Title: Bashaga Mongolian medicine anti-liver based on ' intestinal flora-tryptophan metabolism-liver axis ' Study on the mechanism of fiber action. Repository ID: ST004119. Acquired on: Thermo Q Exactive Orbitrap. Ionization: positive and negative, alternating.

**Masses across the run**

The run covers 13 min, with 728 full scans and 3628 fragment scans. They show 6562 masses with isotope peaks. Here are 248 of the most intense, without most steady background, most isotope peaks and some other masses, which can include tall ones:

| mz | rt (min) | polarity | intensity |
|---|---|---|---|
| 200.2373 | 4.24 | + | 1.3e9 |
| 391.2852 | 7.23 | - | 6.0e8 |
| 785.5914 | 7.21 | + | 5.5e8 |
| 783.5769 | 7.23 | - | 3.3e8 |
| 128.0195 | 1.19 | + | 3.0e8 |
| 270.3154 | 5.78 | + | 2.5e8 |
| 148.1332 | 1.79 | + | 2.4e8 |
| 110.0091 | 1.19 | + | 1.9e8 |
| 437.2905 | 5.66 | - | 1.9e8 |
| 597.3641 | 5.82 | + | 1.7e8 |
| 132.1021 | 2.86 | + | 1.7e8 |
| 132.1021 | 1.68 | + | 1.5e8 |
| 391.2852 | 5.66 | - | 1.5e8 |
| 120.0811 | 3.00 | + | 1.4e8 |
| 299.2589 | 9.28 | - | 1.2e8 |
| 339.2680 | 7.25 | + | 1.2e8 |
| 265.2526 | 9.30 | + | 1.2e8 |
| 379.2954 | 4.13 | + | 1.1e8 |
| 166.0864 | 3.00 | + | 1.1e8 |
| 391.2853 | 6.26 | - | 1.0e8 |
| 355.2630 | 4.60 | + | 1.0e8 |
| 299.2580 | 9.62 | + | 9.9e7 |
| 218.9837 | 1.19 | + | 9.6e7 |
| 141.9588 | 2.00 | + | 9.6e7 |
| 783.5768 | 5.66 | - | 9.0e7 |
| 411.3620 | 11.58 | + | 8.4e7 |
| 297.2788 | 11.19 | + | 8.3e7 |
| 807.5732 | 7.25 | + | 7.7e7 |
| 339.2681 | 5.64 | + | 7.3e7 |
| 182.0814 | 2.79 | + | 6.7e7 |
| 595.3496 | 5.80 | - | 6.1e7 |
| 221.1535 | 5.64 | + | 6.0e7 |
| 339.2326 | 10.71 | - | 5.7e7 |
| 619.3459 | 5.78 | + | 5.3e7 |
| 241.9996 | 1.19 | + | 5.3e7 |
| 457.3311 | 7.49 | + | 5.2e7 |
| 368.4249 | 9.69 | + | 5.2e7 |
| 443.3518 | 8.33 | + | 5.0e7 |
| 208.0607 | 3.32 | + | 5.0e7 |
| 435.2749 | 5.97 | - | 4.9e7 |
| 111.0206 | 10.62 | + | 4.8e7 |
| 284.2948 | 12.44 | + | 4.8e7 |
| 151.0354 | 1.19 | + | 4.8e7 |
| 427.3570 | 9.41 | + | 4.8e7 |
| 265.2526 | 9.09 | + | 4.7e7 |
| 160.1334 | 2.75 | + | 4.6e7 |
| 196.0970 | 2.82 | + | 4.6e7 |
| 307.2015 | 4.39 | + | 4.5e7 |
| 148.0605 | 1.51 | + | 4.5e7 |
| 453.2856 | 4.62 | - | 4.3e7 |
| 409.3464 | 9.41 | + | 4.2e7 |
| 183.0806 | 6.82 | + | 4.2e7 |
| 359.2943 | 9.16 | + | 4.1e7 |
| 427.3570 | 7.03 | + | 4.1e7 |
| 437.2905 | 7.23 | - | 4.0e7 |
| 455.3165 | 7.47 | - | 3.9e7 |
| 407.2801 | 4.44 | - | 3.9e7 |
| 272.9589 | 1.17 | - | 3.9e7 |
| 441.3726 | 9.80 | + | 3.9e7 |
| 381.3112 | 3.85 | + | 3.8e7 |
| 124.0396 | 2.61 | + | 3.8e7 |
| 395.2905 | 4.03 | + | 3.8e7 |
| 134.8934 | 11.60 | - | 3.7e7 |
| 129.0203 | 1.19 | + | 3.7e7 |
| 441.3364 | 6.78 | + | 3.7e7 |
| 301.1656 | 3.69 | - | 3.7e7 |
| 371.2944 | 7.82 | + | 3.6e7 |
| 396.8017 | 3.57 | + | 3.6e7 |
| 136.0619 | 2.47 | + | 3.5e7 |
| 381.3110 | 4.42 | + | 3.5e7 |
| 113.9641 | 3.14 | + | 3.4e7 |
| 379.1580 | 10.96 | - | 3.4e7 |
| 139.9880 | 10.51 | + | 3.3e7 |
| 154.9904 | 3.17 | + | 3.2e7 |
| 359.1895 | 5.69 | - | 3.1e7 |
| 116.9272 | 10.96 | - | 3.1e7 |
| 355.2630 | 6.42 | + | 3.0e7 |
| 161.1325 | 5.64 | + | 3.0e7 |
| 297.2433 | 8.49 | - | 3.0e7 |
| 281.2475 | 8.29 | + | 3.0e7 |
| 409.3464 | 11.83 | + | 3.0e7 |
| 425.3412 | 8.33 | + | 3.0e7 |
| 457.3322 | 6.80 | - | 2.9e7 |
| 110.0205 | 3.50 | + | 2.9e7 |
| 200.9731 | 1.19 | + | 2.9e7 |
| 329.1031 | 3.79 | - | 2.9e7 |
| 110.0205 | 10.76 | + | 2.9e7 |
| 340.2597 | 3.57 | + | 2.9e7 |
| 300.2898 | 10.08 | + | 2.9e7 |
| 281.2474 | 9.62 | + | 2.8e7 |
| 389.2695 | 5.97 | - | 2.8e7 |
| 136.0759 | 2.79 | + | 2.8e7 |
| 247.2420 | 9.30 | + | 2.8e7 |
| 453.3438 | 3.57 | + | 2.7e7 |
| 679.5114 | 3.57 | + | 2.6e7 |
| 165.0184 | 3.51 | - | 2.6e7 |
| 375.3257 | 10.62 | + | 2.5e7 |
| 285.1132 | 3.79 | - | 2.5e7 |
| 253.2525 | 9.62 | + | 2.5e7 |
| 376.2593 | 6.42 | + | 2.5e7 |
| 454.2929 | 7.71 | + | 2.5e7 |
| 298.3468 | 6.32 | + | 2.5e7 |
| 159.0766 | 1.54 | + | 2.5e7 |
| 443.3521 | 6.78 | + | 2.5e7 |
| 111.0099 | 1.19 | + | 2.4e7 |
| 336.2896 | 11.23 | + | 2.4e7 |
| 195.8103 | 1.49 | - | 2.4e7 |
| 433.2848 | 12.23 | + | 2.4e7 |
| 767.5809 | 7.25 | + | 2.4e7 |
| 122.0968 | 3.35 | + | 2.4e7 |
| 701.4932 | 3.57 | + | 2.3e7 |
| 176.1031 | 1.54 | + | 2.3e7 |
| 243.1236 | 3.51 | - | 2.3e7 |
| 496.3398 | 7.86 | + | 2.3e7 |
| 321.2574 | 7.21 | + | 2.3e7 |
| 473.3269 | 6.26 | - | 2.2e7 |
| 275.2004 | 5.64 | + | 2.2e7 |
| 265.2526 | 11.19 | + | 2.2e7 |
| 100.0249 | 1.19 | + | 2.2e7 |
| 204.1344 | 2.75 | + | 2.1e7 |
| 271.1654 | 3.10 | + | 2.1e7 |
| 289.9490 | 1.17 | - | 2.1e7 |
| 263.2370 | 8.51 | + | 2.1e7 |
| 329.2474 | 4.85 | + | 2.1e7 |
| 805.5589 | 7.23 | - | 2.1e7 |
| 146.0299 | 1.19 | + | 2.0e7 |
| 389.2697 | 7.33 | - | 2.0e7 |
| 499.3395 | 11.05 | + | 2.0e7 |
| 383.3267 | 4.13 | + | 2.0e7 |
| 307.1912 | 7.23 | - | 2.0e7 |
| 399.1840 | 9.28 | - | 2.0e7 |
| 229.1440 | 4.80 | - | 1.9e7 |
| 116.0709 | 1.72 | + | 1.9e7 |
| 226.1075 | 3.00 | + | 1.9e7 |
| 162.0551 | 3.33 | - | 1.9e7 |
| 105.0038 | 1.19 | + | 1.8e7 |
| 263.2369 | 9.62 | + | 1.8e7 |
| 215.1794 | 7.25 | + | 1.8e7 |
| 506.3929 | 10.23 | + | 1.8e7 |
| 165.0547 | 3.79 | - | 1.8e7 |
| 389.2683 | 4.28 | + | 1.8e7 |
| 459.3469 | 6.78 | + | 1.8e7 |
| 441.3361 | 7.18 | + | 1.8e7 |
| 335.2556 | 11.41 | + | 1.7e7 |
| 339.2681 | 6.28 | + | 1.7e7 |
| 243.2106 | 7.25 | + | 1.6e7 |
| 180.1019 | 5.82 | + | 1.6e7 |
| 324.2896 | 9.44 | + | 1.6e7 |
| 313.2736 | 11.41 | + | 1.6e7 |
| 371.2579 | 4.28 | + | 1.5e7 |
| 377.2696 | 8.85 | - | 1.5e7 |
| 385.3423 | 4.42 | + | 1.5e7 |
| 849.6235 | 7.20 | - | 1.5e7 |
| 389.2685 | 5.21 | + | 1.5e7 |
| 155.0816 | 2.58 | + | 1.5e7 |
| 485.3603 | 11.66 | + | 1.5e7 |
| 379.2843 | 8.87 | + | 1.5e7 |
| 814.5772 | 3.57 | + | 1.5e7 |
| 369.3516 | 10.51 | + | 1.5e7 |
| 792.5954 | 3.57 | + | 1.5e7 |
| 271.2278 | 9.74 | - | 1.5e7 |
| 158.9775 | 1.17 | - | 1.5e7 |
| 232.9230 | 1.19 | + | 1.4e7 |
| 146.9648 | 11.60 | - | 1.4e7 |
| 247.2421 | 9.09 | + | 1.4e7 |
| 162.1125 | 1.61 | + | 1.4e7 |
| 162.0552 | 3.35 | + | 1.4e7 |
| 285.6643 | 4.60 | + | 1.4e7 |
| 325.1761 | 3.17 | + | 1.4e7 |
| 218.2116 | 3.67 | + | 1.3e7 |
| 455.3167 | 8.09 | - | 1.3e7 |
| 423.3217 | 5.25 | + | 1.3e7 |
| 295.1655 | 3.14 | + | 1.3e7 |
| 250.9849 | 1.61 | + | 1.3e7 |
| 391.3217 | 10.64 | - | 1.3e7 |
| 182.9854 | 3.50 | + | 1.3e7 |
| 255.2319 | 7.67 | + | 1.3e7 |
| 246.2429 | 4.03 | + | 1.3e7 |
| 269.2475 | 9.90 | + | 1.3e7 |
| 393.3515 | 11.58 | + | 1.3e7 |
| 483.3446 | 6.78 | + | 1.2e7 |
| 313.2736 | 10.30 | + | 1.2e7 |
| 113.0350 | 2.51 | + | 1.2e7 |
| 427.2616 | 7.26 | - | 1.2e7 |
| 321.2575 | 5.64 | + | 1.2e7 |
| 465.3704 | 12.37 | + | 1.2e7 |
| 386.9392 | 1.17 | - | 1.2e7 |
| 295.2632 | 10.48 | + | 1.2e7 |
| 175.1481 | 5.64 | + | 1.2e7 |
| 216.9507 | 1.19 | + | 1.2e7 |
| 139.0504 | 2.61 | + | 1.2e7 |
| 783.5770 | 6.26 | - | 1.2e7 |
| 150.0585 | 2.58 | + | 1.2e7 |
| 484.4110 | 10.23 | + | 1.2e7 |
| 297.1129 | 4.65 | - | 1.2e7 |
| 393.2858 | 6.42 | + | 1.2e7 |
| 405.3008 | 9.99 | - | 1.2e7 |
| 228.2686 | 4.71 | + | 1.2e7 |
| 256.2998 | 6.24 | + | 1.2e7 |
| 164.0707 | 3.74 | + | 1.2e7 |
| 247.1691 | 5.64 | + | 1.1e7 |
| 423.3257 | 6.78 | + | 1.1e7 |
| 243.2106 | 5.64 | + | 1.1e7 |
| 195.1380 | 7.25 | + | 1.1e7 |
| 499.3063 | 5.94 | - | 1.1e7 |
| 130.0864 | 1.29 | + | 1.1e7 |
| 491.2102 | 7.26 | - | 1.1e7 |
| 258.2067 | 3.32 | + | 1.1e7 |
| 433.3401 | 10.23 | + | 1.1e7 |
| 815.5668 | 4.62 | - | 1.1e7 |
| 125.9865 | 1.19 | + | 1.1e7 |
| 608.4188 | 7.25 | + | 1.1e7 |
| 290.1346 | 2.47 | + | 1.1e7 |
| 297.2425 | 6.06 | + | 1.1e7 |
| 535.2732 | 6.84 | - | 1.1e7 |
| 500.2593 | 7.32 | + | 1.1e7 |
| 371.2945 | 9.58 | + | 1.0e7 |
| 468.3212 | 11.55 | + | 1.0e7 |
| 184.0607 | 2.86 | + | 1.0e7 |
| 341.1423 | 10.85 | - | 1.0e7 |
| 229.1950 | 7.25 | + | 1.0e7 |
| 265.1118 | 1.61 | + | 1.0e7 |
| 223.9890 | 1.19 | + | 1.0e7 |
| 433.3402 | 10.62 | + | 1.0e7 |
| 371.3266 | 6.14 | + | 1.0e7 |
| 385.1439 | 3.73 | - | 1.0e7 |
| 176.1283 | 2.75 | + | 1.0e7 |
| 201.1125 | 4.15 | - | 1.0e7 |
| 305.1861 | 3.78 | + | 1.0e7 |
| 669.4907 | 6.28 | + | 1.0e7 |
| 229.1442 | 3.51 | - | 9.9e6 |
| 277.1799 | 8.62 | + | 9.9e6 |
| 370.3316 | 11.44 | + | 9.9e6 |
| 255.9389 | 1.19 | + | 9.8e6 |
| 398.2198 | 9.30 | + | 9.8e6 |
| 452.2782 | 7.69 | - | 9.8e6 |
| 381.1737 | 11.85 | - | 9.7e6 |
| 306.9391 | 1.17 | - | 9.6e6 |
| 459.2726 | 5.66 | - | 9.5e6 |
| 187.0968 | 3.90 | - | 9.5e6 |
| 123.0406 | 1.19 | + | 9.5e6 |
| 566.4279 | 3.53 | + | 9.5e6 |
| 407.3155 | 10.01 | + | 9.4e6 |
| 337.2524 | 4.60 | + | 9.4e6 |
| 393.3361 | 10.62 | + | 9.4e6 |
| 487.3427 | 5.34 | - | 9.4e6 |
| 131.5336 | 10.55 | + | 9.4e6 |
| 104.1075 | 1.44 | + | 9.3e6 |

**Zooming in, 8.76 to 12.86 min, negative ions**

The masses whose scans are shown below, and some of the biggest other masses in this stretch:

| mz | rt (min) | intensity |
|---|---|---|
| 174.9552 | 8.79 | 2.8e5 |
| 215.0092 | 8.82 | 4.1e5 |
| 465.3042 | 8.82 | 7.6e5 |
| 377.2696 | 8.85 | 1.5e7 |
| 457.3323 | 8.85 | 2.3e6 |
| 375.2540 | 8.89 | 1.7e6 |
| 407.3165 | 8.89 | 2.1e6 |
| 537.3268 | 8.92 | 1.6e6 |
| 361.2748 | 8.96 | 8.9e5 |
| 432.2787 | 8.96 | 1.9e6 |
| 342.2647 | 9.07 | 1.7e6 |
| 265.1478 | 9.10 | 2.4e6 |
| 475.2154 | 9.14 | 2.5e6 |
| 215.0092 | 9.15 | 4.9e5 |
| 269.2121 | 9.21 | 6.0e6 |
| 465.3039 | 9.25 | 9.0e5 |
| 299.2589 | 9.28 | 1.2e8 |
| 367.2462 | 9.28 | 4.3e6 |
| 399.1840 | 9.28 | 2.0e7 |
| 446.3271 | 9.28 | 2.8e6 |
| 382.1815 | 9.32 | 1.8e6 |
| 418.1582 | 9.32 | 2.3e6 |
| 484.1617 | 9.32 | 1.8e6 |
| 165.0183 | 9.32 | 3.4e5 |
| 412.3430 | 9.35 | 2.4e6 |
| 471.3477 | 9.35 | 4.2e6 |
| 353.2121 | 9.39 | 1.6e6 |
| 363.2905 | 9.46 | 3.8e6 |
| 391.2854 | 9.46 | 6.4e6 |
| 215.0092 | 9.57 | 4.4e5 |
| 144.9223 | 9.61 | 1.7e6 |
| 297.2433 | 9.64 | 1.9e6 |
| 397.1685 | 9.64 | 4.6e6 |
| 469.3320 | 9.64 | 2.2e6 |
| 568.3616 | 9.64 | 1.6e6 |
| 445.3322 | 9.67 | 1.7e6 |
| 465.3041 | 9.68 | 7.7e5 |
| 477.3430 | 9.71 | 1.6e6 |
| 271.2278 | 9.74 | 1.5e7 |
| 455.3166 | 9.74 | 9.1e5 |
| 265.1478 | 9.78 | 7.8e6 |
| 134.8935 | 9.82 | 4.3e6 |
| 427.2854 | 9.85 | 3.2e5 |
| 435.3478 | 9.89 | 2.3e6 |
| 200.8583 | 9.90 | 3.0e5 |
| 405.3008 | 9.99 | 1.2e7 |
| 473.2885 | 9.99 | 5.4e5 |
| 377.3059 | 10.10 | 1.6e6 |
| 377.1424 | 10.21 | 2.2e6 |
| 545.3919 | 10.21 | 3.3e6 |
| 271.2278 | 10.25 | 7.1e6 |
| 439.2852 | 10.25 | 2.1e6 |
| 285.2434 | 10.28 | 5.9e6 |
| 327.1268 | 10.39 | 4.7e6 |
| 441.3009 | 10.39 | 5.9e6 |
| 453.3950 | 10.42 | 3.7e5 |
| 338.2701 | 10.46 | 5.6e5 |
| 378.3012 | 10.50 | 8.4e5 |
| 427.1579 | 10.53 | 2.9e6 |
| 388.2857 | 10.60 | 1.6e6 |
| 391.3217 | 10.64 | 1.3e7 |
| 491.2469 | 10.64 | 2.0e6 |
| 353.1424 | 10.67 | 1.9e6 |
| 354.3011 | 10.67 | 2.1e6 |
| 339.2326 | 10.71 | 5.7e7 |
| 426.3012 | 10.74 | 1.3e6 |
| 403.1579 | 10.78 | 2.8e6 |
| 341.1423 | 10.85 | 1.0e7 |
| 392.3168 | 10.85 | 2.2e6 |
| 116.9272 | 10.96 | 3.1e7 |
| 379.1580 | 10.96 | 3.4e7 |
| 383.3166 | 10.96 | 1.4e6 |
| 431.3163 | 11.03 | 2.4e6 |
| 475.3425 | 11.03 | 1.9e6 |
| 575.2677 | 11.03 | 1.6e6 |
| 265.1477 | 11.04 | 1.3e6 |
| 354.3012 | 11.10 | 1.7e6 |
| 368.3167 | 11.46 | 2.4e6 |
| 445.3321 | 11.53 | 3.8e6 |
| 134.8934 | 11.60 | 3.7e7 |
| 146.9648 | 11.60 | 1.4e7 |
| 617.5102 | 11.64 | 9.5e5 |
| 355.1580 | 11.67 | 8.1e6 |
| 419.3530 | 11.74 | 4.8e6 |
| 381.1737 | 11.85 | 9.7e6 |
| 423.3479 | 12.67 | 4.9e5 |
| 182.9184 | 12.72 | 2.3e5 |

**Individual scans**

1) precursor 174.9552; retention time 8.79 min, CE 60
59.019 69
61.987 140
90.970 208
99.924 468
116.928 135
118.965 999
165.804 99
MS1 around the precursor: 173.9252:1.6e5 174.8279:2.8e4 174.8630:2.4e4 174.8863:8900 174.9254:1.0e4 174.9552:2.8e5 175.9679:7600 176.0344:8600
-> Reads as inorganic or metal-containing ion. (p = 0.80)

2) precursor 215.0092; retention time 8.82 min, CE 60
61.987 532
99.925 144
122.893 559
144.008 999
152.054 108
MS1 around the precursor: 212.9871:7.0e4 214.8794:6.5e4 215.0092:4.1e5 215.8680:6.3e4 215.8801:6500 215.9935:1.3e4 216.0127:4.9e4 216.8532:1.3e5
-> Reads as inorganic or metal-containing ion. (p = 0.80)

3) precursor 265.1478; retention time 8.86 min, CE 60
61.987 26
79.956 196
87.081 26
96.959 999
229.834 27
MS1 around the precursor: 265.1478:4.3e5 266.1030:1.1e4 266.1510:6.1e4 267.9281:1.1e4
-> Tentative composition C12H25O4S-. A better scan would help confirm this.

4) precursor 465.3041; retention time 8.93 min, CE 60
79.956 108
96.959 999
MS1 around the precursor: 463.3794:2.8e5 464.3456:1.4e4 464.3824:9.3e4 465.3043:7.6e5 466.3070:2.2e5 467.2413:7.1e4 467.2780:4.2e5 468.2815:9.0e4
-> Ion formula C27H45O4S-; adduct and structure open.

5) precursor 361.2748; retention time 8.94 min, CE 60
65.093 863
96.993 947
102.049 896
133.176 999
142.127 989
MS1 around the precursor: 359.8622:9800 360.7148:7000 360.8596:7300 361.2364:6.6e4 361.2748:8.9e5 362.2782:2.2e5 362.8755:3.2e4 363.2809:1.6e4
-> Tentative composition C23H37O3-. Another ion of the same compound would help confirm this. Some main peaks are unassigned, so the spectrum may be mixed.

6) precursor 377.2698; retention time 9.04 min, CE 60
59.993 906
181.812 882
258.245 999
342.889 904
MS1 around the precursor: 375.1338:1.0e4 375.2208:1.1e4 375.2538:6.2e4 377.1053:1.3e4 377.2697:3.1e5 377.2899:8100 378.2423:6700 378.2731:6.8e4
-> Tentative composition C23H37O4-. Some main peaks are unassigned, so the spectrum may be mixed.

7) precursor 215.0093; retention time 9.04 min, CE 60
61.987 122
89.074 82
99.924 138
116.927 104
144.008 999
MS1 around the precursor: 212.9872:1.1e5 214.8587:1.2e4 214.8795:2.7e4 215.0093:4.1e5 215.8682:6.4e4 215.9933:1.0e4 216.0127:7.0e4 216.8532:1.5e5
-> Reads as inorganic or metal-containing ion. (p = 0.80)

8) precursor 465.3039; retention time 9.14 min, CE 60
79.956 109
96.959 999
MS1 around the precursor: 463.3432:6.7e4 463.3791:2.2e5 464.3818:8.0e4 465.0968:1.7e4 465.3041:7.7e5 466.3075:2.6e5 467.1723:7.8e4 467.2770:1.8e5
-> Tentatively cholesterol sulfate, CC(C)CCCC(C)C1CCC2C3CC=C4CC(OS(=O)(=O)O)CCC4(C)C3CCC12C (C27H46O4S, [M-H]-).

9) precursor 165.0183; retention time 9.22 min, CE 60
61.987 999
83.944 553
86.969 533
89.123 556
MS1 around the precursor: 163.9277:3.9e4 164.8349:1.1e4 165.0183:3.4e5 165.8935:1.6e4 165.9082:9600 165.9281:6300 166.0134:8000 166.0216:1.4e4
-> Reads as inorganic or metal-containing ion. (p = 0.65)

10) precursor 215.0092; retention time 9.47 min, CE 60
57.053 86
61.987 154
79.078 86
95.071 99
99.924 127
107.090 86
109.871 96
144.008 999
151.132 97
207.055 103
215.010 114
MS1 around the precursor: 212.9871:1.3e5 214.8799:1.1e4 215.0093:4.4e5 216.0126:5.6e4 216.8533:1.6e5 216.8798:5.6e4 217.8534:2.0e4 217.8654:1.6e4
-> Reads as inorganic or metal-containing ion. A better scan would help confirm this. (p = 0.78)

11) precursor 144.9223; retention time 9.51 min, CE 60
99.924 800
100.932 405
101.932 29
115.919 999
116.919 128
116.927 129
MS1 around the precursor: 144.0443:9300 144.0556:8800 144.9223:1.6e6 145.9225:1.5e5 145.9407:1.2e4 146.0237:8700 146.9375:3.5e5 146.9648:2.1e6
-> Reads as inorganic or metal-containing ion. (p = 0.80)

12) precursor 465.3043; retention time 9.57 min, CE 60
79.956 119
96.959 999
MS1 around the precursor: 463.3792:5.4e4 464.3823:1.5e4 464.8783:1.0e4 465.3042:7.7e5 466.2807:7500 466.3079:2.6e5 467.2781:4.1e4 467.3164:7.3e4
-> Ion formula C27H45O4S-; adduct and structure open.

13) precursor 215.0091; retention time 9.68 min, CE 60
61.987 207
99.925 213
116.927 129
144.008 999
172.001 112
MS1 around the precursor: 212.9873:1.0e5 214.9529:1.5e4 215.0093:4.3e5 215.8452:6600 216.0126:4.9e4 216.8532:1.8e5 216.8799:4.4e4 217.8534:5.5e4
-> Reads as inorganic or metal-containing ion. (p = 0.80)

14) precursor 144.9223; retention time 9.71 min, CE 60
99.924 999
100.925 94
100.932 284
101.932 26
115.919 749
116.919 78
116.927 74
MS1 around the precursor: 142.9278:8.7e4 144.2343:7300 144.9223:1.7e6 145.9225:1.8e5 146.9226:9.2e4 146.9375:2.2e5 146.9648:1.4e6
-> Reads as inorganic or metal-containing ion. (p = 0.80)

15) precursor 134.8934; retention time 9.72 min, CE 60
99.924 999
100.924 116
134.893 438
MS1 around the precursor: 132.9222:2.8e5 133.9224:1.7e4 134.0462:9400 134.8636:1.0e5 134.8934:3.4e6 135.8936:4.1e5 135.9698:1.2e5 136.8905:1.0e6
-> Reads as inorganic or metal-containing ion. A better scan would help confirm this. (p = 0.78)

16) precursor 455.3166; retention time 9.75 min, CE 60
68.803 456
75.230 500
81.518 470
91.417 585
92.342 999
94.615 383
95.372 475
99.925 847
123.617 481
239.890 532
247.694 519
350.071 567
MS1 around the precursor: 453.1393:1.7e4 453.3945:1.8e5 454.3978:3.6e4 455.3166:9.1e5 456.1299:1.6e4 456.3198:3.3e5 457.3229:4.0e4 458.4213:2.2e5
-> Tentative composition C29H43O4-. Some main peaks are unassigned, so the spectrum may be mixed.

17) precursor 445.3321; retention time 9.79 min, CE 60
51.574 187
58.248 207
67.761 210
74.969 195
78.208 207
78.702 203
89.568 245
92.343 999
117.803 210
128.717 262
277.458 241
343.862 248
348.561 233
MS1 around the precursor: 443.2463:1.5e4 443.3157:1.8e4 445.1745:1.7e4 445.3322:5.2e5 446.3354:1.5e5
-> Tentative composition C28H45O4-. A better scan would help confirm this. Some main peaks are unassigned, so the spectrum may be mixed.

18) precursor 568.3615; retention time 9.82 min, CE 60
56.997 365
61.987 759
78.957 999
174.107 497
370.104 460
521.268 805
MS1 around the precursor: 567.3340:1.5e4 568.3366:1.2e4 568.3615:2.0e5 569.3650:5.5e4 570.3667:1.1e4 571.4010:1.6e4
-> Tentative composition C27H55NO9P-. Some main peaks are unassigned, so the spectrum may be mixed.

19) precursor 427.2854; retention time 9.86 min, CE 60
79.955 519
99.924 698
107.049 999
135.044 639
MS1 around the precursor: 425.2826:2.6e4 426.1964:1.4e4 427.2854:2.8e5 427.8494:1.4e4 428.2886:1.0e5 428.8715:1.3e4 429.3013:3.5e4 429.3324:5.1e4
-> Tentative composition C27H39O4-.

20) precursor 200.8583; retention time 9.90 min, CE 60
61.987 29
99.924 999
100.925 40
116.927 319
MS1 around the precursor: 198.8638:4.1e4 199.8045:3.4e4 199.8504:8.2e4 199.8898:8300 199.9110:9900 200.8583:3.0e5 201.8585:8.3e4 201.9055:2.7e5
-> Reads as inorganic or metal-containing ion. (p = 0.80)

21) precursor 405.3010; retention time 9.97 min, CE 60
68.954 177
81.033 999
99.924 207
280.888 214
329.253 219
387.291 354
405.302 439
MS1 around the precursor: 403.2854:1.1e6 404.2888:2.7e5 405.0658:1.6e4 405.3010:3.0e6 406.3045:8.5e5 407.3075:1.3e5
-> Tentative composition C25H41O4-. A better scan would help confirm this.

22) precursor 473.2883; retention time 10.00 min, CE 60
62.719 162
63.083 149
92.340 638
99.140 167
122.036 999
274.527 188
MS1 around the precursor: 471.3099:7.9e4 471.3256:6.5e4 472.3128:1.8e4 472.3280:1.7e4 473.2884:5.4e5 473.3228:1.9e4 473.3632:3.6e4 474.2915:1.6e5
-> Tentative composition C26H42NaO6-. Another ion of the same compound would help confirm this. Some main peaks are unassigned, so the spectrum may be mixed.

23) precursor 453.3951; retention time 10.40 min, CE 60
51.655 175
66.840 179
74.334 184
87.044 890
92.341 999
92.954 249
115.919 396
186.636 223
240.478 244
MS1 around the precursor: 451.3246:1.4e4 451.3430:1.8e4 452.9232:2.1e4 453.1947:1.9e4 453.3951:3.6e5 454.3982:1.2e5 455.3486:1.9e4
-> Tentative composition C28H53O4-. A better scan would help confirm this. Some main peaks are unassigned, so the spectrum may be mixed.

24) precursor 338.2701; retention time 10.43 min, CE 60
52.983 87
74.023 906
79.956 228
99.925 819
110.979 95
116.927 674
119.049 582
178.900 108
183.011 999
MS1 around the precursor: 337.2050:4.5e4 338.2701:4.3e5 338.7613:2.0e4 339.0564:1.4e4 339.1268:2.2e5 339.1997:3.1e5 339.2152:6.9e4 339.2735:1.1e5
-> Tentative composition C20H36NO3-. Some main peaks are unassigned, so the spectrum may be mixed.

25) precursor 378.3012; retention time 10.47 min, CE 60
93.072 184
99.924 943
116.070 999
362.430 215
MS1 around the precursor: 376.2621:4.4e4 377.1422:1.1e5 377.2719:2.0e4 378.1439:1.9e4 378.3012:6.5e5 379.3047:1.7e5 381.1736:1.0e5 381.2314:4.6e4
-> Tentative composition C23H40NO3-.

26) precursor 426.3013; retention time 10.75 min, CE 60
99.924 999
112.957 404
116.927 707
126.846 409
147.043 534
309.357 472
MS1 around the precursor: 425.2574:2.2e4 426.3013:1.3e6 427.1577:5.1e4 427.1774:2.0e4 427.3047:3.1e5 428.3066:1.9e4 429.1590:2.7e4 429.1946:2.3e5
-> Tentative composition C27H40NO3-. Some main peaks are unassigned, so the spectrum may be mixed.

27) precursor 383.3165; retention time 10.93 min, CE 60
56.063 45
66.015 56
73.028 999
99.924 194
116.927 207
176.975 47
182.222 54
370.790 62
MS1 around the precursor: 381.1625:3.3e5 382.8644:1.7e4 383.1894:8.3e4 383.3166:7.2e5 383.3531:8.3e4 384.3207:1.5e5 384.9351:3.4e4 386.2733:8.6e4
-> Tentative composition C23H43O4-. A better scan would help confirm this.

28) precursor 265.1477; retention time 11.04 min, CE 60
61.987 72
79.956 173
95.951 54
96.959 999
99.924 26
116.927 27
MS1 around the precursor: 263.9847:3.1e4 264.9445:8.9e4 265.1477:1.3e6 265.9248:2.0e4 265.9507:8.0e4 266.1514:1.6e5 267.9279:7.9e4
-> Tentative composition C12H25O4S-. This spectrum alone may not be enough to confirm it.

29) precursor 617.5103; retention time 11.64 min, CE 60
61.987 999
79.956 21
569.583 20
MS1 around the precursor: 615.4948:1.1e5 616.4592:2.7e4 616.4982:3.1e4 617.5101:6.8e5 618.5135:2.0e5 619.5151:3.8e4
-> Reads as inorganic or metal-containing ion. (p = 0.65)

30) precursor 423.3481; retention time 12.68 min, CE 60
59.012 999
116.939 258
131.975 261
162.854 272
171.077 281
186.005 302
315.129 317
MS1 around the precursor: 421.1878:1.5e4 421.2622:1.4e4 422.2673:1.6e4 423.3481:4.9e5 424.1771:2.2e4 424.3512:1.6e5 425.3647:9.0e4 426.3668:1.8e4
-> Tentative composition C26H47O4-. A better scan would help confirm this. Some main peaks are unassigned, so the spectrum may be mixed.

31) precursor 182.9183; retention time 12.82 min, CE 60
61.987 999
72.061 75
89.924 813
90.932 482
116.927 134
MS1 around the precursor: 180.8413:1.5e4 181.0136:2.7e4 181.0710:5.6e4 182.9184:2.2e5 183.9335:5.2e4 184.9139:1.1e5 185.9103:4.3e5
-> Reads as inorganic or metal-containing ion. (p = 0.80)

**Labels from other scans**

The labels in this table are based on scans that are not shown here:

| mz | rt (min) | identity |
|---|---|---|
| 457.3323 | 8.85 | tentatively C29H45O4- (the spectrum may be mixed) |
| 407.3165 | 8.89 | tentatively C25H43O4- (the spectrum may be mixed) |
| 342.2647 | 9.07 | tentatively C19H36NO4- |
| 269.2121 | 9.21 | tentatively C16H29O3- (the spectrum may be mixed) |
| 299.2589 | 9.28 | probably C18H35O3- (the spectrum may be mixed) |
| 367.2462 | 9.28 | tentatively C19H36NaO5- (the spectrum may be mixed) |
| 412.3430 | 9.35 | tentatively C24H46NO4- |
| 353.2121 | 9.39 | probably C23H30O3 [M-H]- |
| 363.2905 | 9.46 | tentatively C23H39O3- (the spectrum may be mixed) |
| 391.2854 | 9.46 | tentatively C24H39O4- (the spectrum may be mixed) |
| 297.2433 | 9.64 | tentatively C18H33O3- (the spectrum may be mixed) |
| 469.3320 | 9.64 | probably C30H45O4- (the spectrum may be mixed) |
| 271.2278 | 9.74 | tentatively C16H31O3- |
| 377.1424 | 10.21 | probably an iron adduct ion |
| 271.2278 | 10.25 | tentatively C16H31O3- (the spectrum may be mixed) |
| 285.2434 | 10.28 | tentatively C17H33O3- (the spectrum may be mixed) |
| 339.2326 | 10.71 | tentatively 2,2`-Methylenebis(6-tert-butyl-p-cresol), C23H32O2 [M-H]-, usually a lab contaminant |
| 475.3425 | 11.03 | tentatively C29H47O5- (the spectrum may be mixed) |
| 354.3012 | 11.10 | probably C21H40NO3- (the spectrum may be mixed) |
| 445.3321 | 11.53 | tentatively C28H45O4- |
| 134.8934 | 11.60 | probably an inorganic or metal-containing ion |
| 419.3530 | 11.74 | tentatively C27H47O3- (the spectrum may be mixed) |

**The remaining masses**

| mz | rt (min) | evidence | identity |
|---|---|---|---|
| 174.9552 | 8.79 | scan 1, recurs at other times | probably an inorganic or metal-containing ion (perhaps background, or a peak's tail) |
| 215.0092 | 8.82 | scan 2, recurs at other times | probably an inorganic or metal-containing ion (perhaps background, or a peak's tail) |
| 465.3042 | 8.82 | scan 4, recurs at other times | probably C27H45O4S- (perhaps background, or a peak's tail) |
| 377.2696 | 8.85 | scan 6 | tentatively C23H37O4- (the spectrum may be mixed) |
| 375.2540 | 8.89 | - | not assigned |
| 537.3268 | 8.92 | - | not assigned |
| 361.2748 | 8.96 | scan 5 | tentatively C23H37O3- (the spectrum may be mixed) |
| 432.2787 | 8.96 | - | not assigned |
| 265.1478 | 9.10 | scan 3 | tentatively C12H25O4S- |
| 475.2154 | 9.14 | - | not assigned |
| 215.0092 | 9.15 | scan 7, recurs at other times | probably an inorganic or metal-containing ion (perhaps background, or a peak's tail) |
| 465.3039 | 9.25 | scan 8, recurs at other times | tentatively cholesterol sulfate, C27H46O4S [M-H]- (perhaps background, or a peak's tail) |
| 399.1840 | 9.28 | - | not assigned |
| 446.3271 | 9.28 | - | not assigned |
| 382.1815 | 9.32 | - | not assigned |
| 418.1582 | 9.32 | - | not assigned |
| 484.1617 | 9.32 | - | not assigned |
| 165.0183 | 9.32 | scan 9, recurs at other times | probably an inorganic or metal-containing ion (perhaps background, or a peak's tail) |
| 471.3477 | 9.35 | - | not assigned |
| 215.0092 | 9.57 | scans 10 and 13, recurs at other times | probably an inorganic or metal-containing ion (perhaps background, or a peak's tail) |
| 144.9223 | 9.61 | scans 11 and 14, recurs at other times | probably an inorganic or metal-containing ion (perhaps background, or a peak's tail) |
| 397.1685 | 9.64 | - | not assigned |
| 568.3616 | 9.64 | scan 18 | tentatively C27H55NO9P- (the spectrum may be mixed) |
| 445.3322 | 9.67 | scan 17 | tentatively C28H45O4- (the spectrum may be mixed) |
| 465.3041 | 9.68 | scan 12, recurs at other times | probably C27H45O4S- (perhaps background, or a peak's tail) |
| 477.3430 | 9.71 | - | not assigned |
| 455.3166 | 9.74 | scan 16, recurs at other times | tentatively C29H43O4- (the spectrum may be mixed) (perhaps background, or a peak's tail) |
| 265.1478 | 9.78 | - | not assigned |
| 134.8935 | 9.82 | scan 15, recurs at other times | probably an inorganic or metal-containing ion (perhaps background, or a peak's tail) |
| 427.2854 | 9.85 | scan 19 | tentatively C27H39O4- |
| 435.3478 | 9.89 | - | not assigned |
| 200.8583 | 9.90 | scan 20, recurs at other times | probably an inorganic or metal-containing ion (perhaps background, or a peak's tail) |
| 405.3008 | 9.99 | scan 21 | tentatively C25H41O4- |
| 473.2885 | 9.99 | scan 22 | tentatively C26H42NaO6- (the spectrum may be mixed) |
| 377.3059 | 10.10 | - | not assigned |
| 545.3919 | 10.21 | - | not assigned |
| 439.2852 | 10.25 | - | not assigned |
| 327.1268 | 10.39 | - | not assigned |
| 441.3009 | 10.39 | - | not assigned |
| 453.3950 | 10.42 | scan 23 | tentatively C28H53O4- (the spectrum may be mixed) |
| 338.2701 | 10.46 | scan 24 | tentatively C20H36NO3- (the spectrum may be mixed) |
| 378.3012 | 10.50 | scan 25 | tentatively C23H40NO3- |
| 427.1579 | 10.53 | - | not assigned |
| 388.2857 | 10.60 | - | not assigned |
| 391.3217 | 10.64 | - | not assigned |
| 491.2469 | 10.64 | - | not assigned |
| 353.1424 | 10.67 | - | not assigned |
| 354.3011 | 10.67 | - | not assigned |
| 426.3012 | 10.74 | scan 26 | tentatively C27H40NO3- (the spectrum may be mixed) |
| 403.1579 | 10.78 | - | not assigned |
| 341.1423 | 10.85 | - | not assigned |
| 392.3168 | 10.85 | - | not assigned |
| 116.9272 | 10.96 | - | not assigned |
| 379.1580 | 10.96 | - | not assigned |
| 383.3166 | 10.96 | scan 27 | tentatively C23H43O4- |
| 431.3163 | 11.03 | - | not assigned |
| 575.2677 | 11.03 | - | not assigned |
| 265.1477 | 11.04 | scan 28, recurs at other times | tentatively C12H25O4S- (perhaps background, or a peak's tail) |
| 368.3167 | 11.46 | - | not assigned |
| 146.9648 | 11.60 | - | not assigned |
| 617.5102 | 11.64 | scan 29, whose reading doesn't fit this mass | not assigned |
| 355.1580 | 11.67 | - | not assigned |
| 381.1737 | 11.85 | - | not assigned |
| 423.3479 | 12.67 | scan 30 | tentatively C26H47O4- (the spectrum may be mixed) |
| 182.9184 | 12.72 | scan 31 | probably an inorganic or metal-containing ion |